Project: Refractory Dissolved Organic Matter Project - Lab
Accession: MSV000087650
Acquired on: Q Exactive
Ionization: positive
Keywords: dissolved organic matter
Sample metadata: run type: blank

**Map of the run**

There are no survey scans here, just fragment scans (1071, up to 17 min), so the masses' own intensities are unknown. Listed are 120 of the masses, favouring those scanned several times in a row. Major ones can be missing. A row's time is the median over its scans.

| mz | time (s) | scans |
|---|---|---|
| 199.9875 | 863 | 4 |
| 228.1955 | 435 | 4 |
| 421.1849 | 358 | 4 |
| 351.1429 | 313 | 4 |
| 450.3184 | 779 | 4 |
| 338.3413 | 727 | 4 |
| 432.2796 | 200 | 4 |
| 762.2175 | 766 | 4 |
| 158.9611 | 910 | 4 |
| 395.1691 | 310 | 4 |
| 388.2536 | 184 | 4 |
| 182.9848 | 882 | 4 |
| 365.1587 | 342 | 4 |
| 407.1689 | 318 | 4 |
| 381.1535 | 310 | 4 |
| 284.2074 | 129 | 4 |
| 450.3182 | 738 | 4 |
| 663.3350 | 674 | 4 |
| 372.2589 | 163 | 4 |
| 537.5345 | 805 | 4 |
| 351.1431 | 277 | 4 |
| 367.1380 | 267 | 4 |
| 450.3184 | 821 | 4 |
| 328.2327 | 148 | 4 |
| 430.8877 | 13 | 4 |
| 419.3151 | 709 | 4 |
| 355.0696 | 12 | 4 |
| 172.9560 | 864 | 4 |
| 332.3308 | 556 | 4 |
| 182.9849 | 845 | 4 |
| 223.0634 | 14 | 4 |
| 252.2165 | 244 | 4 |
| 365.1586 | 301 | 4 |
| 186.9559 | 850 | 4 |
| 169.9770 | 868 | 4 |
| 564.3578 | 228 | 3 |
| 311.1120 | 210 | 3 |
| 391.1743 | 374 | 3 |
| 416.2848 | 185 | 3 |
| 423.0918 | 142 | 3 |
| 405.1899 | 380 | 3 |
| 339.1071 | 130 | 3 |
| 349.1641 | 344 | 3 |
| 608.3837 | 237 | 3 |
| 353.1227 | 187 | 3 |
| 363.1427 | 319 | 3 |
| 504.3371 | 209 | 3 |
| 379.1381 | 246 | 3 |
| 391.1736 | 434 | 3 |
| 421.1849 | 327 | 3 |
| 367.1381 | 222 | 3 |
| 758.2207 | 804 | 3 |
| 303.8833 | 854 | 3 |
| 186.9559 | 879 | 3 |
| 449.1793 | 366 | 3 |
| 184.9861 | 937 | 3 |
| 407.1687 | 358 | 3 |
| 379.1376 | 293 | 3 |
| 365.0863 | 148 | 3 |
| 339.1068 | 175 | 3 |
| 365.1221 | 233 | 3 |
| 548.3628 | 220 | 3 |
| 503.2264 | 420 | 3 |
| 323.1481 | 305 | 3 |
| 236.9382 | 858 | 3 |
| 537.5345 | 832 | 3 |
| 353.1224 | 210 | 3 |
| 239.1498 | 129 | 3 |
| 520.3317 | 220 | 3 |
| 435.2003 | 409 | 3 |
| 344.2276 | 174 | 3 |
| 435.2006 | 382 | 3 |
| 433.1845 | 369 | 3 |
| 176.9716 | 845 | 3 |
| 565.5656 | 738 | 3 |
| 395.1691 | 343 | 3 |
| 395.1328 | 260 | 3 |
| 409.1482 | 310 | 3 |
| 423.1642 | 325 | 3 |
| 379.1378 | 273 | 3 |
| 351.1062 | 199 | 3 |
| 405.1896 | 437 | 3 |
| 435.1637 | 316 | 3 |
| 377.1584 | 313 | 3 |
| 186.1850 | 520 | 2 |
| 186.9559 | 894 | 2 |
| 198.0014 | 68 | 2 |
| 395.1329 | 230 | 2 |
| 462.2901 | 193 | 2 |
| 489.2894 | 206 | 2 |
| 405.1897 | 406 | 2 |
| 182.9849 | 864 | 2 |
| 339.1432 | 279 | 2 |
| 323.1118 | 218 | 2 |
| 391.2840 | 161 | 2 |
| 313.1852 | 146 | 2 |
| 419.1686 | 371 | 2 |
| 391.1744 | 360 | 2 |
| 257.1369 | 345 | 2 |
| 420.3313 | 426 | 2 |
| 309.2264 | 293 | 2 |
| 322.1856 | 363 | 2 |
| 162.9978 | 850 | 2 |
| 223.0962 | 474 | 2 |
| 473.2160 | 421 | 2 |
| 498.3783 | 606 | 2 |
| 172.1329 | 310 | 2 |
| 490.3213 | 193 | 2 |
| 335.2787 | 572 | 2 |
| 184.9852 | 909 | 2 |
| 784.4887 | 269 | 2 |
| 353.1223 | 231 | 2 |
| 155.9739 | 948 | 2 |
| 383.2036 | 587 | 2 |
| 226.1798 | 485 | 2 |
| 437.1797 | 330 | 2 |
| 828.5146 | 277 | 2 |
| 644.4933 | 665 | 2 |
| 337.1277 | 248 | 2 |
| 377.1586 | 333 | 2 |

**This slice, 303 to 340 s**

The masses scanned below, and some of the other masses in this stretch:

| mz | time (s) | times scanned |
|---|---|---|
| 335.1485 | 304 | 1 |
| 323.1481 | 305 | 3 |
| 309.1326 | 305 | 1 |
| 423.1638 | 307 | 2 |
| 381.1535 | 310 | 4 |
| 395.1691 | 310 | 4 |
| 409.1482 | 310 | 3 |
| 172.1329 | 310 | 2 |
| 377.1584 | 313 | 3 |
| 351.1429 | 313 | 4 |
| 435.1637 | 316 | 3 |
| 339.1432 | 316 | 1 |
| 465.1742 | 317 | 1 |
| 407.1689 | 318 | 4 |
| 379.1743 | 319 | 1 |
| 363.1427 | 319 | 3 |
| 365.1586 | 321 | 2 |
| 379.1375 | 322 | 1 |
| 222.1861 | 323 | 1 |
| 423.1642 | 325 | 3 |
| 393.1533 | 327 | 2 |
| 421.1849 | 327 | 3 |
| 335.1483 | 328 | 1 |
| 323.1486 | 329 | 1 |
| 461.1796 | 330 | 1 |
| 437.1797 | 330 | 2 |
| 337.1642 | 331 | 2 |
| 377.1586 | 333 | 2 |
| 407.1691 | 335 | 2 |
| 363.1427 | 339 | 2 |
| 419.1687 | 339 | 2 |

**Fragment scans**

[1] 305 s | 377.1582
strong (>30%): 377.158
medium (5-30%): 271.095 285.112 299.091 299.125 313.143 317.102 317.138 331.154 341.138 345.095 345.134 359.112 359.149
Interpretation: C20H25O7+; most likely C20H24O7 as [M+H]+. No structure assigned.

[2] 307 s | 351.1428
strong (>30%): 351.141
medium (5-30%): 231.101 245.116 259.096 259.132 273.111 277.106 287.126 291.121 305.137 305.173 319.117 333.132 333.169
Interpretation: C18H23O7+; most likely C18H22O7 as [M+H]+. No structure assigned.
Peak assignments:
231.101: C14H15O3+
245.116: C15H17O3+
259.096: C15H15O4+ (loss of C3H8O3)
259.132: C16H19O3+ (loss of C2H4O4)
273.111: C16H17O4+ (loss of C2H6O3)
277.106: C15H17O5+ (loss of C3H6O2)
287.126: C17H19O4+ (loss of CH2O2 + H2O)
291.121: C16H19O5+ (loss of C2H4O2)
305.137: C17H21O5+ (loss of CH2O2)
319.117: C17H19O6+ (loss of CH4O)
333.132: C18H21O6+ (loss of H2O)
351.141: precursor

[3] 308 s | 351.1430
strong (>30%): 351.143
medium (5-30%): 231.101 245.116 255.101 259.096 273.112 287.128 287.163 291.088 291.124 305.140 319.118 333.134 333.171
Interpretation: Ion formula C18H23O7+; adduct and structure open. A better scan would help confirm this.

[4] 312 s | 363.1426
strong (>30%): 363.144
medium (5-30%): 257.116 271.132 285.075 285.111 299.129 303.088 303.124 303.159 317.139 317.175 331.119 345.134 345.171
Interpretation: Tentative composition C19H23O7+. This ion alone may not settle the call.

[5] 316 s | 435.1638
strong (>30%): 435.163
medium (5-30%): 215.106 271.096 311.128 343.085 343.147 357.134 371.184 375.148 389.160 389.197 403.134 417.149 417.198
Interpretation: Tentative composition C22H27O9+.

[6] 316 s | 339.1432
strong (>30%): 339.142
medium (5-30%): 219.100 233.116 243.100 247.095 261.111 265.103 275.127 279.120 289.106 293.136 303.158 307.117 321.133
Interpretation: C17H23O7+; most likely C17H22O7 as [M+H]+. No structure assigned.
Peak assignments:
219.100: C13H15O3+
233.116: C14H17O3+
243.100: C15H15O3+
247.095: C14H15O4+ (loss of C3H8O3)
261.111: C15H17O4+ (loss of C2H6O3)
275.127: C16H19O4+ (loss of CH2O2 + H2O)
289.106: C16H17O5+
293.136: C16H21O5+ (loss of CH2O2)
307.117: C16H19O6+ (loss of CH4O)
321.133: C17H21O6+ (loss of H2O)
339.142: precursor

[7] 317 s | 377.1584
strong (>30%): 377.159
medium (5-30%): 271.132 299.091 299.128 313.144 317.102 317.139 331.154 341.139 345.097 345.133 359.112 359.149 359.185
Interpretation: Ion formula C20H25O7+; adduct and structure open. A better scan would help confirm this.

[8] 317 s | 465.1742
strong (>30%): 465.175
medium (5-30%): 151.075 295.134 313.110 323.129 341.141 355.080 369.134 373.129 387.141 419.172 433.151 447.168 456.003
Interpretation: Tentative composition C23H29O10+. A better scan would help confirm this.

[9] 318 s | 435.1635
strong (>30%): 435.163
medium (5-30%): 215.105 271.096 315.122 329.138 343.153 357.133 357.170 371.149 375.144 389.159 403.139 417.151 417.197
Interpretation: Ion formula C22H27O9+; adduct and structure open. A better scan would help confirm this.

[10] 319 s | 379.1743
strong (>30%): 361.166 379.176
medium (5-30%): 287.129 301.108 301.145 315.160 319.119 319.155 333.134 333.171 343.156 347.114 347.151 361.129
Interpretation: Ion formula C20H27O7+; adduct and structure open. A better scan would help confirm this.

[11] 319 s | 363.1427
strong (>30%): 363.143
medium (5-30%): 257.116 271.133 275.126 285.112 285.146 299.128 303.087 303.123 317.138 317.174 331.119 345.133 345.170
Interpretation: C19H23O7+; most likely C19H22O7 as [M+H]+. No structure assigned.

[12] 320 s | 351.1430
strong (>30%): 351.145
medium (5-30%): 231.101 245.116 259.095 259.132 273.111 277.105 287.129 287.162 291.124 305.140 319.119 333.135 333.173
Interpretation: Not annotated.

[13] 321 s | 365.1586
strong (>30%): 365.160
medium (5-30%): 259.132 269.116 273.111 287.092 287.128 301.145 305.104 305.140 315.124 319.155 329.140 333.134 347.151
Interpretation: Ion formula C19H25O7+; adduct and structure open. A better scan would help confirm this.

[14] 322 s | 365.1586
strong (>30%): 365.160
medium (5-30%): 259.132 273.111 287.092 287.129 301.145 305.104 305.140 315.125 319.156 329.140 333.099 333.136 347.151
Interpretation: Ion formula C19H25O7+; adduct and structure open. A better scan would help confirm this.

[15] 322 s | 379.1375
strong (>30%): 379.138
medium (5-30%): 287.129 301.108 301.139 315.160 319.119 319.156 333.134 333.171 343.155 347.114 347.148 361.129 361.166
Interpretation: Tentative composition C19H23O8+. A better scan would help confirm this.

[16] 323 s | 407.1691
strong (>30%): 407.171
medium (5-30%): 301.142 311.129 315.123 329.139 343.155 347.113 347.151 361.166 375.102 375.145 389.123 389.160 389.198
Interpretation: No annotation.

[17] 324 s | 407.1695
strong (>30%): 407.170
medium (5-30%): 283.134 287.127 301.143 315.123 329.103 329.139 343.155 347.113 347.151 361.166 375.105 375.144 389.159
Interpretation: Tentative composition C21H27O8+. A better scan would help confirm this.

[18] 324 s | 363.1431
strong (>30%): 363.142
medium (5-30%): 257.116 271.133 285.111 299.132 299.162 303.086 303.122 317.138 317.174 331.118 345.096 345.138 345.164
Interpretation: C19H23O7+; most likely C19H22O7 as [M+H]+. No structure assigned.

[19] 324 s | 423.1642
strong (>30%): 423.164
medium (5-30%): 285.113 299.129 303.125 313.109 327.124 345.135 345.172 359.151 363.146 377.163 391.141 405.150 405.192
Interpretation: Ion formula C21H27O9+; adduct and structure open. A better scan would help confirm this.

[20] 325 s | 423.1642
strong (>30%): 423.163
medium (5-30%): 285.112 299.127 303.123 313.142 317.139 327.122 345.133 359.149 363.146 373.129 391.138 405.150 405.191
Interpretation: Ion formula C21H27O9+; adduct and structure open.

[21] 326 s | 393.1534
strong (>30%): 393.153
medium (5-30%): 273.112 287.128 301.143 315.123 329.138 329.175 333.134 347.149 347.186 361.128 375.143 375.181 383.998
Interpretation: C20H25O8+; most likely C20H24O8 as [M+H]+. No structure assigned.

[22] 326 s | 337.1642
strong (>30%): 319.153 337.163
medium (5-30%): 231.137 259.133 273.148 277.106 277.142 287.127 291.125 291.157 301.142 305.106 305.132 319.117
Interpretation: C18H25O6+; most likely C18H24O6 as [M+H]+. No structure assigned.
Peak assignments:
231.137: C15H19O2+
273.148: C17H21O3+ (loss of CH2O2 + H2O)
277.106: C15H17O5+ (loss of C3H8O)
277.142: C16H21O4+ (loss of C2H4O2)
287.127: C17H19O4+
291.157: C17H23O4+ (loss of CH2O2)
301.142: C18H21O4+ (loss of 2 H2O)
319.153: C18H23O5+ (loss of H2O)
337.163: precursor

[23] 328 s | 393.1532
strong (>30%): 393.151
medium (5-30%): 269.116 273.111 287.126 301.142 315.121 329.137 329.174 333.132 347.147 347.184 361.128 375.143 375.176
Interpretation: Tentative composition C20H25O8+.
Peak assignments:
269.116: C17H17O3+
273.111: C16H17O4+
287.126: C17H19O4+
301.142: C18H21O4+ (loss of C2H4O4)
315.121: C18H19O5+ (loss of C2H6O3)
329.137: C19H21O5+ (loss of CH2O2 + H2O)
333.132: C18H21O6+ (loss of C2H4O2)
347.147: C19H23O6+ (loss of CH2O2)
361.128: C19H21O7+ (loss of CH4O)
375.143: C20H23O7+ (loss of H2O)
393.151: precursor

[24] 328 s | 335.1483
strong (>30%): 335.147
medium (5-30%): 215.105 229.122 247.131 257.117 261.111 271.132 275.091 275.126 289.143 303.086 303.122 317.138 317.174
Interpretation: Ion formula C18H23O6+; adduct and structure open.
Peak assignments:
215.105: C14H15O2+
229.122: C15H17O2+
257.117: C16H17O3+ (loss of C2H6O3)
261.111: C15H17O4+ (loss of C3H6O2)
271.132: C17H19O3+ (loss of CH2O2 + H2O)
275.091: C15H15O5+ (loss of C3H8O)
275.126: C16H19O4+ (loss of C2H4O2)
289.143: C17H21O4+ (loss of CH2O2)
303.122: C17H19O5+ (loss of CH4O)
317.138: C18H21O5+ (loss of H2O)
335.147: precursor

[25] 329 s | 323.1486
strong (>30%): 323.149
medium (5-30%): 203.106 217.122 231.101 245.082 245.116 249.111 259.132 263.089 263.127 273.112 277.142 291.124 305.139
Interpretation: C17H23O6+; most likely C17H22O6 as [M+H]+. No structure assigned.
Peak assignments:
203.106: C13H15O2+
217.122: C14H17O2+
231.101: C14H15O3+ (loss of C3H8O3)
245.116: C15H17O3+ (loss of C2H6O3)
249.111: C14H17O4+ (loss of C3H6O2)
259.132: C16H19O3+ (loss of CH2O2 + H2O)
263.089: C14H15O5+ (loss of C3H8O)
263.127: C15H19O4+ (loss of C2H4O2)
277.142: C16H21O4+ (loss of CH2O2)
323.149: precursor

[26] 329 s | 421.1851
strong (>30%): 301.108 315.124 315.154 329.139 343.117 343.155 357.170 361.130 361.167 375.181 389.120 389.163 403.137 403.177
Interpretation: No annotation.

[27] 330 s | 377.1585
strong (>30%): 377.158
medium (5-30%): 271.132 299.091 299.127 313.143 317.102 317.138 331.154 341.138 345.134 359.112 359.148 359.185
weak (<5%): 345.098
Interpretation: C20H25O7+; most likely C20H24O7 as [M+H]+. No structure assigned.

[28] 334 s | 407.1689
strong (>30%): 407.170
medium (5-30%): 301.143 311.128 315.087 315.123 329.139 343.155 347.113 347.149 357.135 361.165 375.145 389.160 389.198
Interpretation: C21H27O8+; most likely C21H26O8 as [M+H]+. No structure assigned.

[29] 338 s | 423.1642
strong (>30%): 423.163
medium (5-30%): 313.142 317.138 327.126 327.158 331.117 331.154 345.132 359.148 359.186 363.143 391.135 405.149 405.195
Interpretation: Ion formula C21H27O9+; adduct and structure open.
Peak assignments:
313.142: C19H21O4+
317.138: C18H21O5+
327.158: C20H23O4+ (loss of CH4O5)
331.117: C18H19O6+ (loss of C3H8O3)
331.154: C19H23O5+ (loss of C2H4O4)
345.132: C19H21O6+ (loss of C2H6O3)
359.148: C20H23O6+ (loss of CH2O2 + H2O)
363.143: C19H23O7+ (loss of C2H4O2)
423.163: precursor

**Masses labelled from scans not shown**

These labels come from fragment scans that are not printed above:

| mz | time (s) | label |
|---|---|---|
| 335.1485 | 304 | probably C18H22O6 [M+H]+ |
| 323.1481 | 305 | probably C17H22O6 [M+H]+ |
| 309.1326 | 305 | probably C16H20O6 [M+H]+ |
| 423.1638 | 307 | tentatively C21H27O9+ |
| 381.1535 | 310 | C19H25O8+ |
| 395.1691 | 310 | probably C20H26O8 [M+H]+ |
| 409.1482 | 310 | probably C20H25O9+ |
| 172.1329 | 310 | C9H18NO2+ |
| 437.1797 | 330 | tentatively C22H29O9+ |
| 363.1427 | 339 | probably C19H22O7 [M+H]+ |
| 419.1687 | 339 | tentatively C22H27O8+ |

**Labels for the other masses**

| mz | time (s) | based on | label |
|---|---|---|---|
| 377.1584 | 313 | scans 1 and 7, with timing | probably [M+H-H2O]+ of the molecule that gives 395.1691 (C20H26O8) |
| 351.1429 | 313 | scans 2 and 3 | probably C18H22O7 [M+H]+ |
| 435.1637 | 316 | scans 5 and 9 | tentatively C22H27O9+ |
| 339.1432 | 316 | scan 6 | probably C17H22O7 [M+H]+ |
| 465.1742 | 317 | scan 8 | tentatively C23H29O10+ |
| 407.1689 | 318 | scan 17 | tentatively C21H27O8+ |
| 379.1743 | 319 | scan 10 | probably C20H27O7+ |
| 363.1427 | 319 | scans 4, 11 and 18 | probably C19H22O7 [M+H]+ |
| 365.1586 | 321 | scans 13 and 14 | probably C19H25O7+ |
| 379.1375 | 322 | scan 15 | tentatively C19H23O8+ |
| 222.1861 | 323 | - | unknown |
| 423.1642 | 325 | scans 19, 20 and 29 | probably C21H27O9+ |
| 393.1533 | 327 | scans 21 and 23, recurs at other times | probably C20H24O8 [M+H]+ (perhaps background, or a peak's tail) |
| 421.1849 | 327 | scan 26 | unknown |
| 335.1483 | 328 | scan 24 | C18H23O6+ |
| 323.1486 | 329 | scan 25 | probably C17H22O6 [M+H]+ |
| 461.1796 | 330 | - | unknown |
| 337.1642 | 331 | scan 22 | probably C18H24O6 [M+H]+ |
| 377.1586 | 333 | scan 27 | probably C20H24O7 [M+H]+ |
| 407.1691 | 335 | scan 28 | probably C21H26O8 [M+H]+ |

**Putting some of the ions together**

- At 310 s, 2 masses probably come from one molecule, C20H26O8: 395.1691 [M+H]+ and 377.1584 [M+H-H2O]+.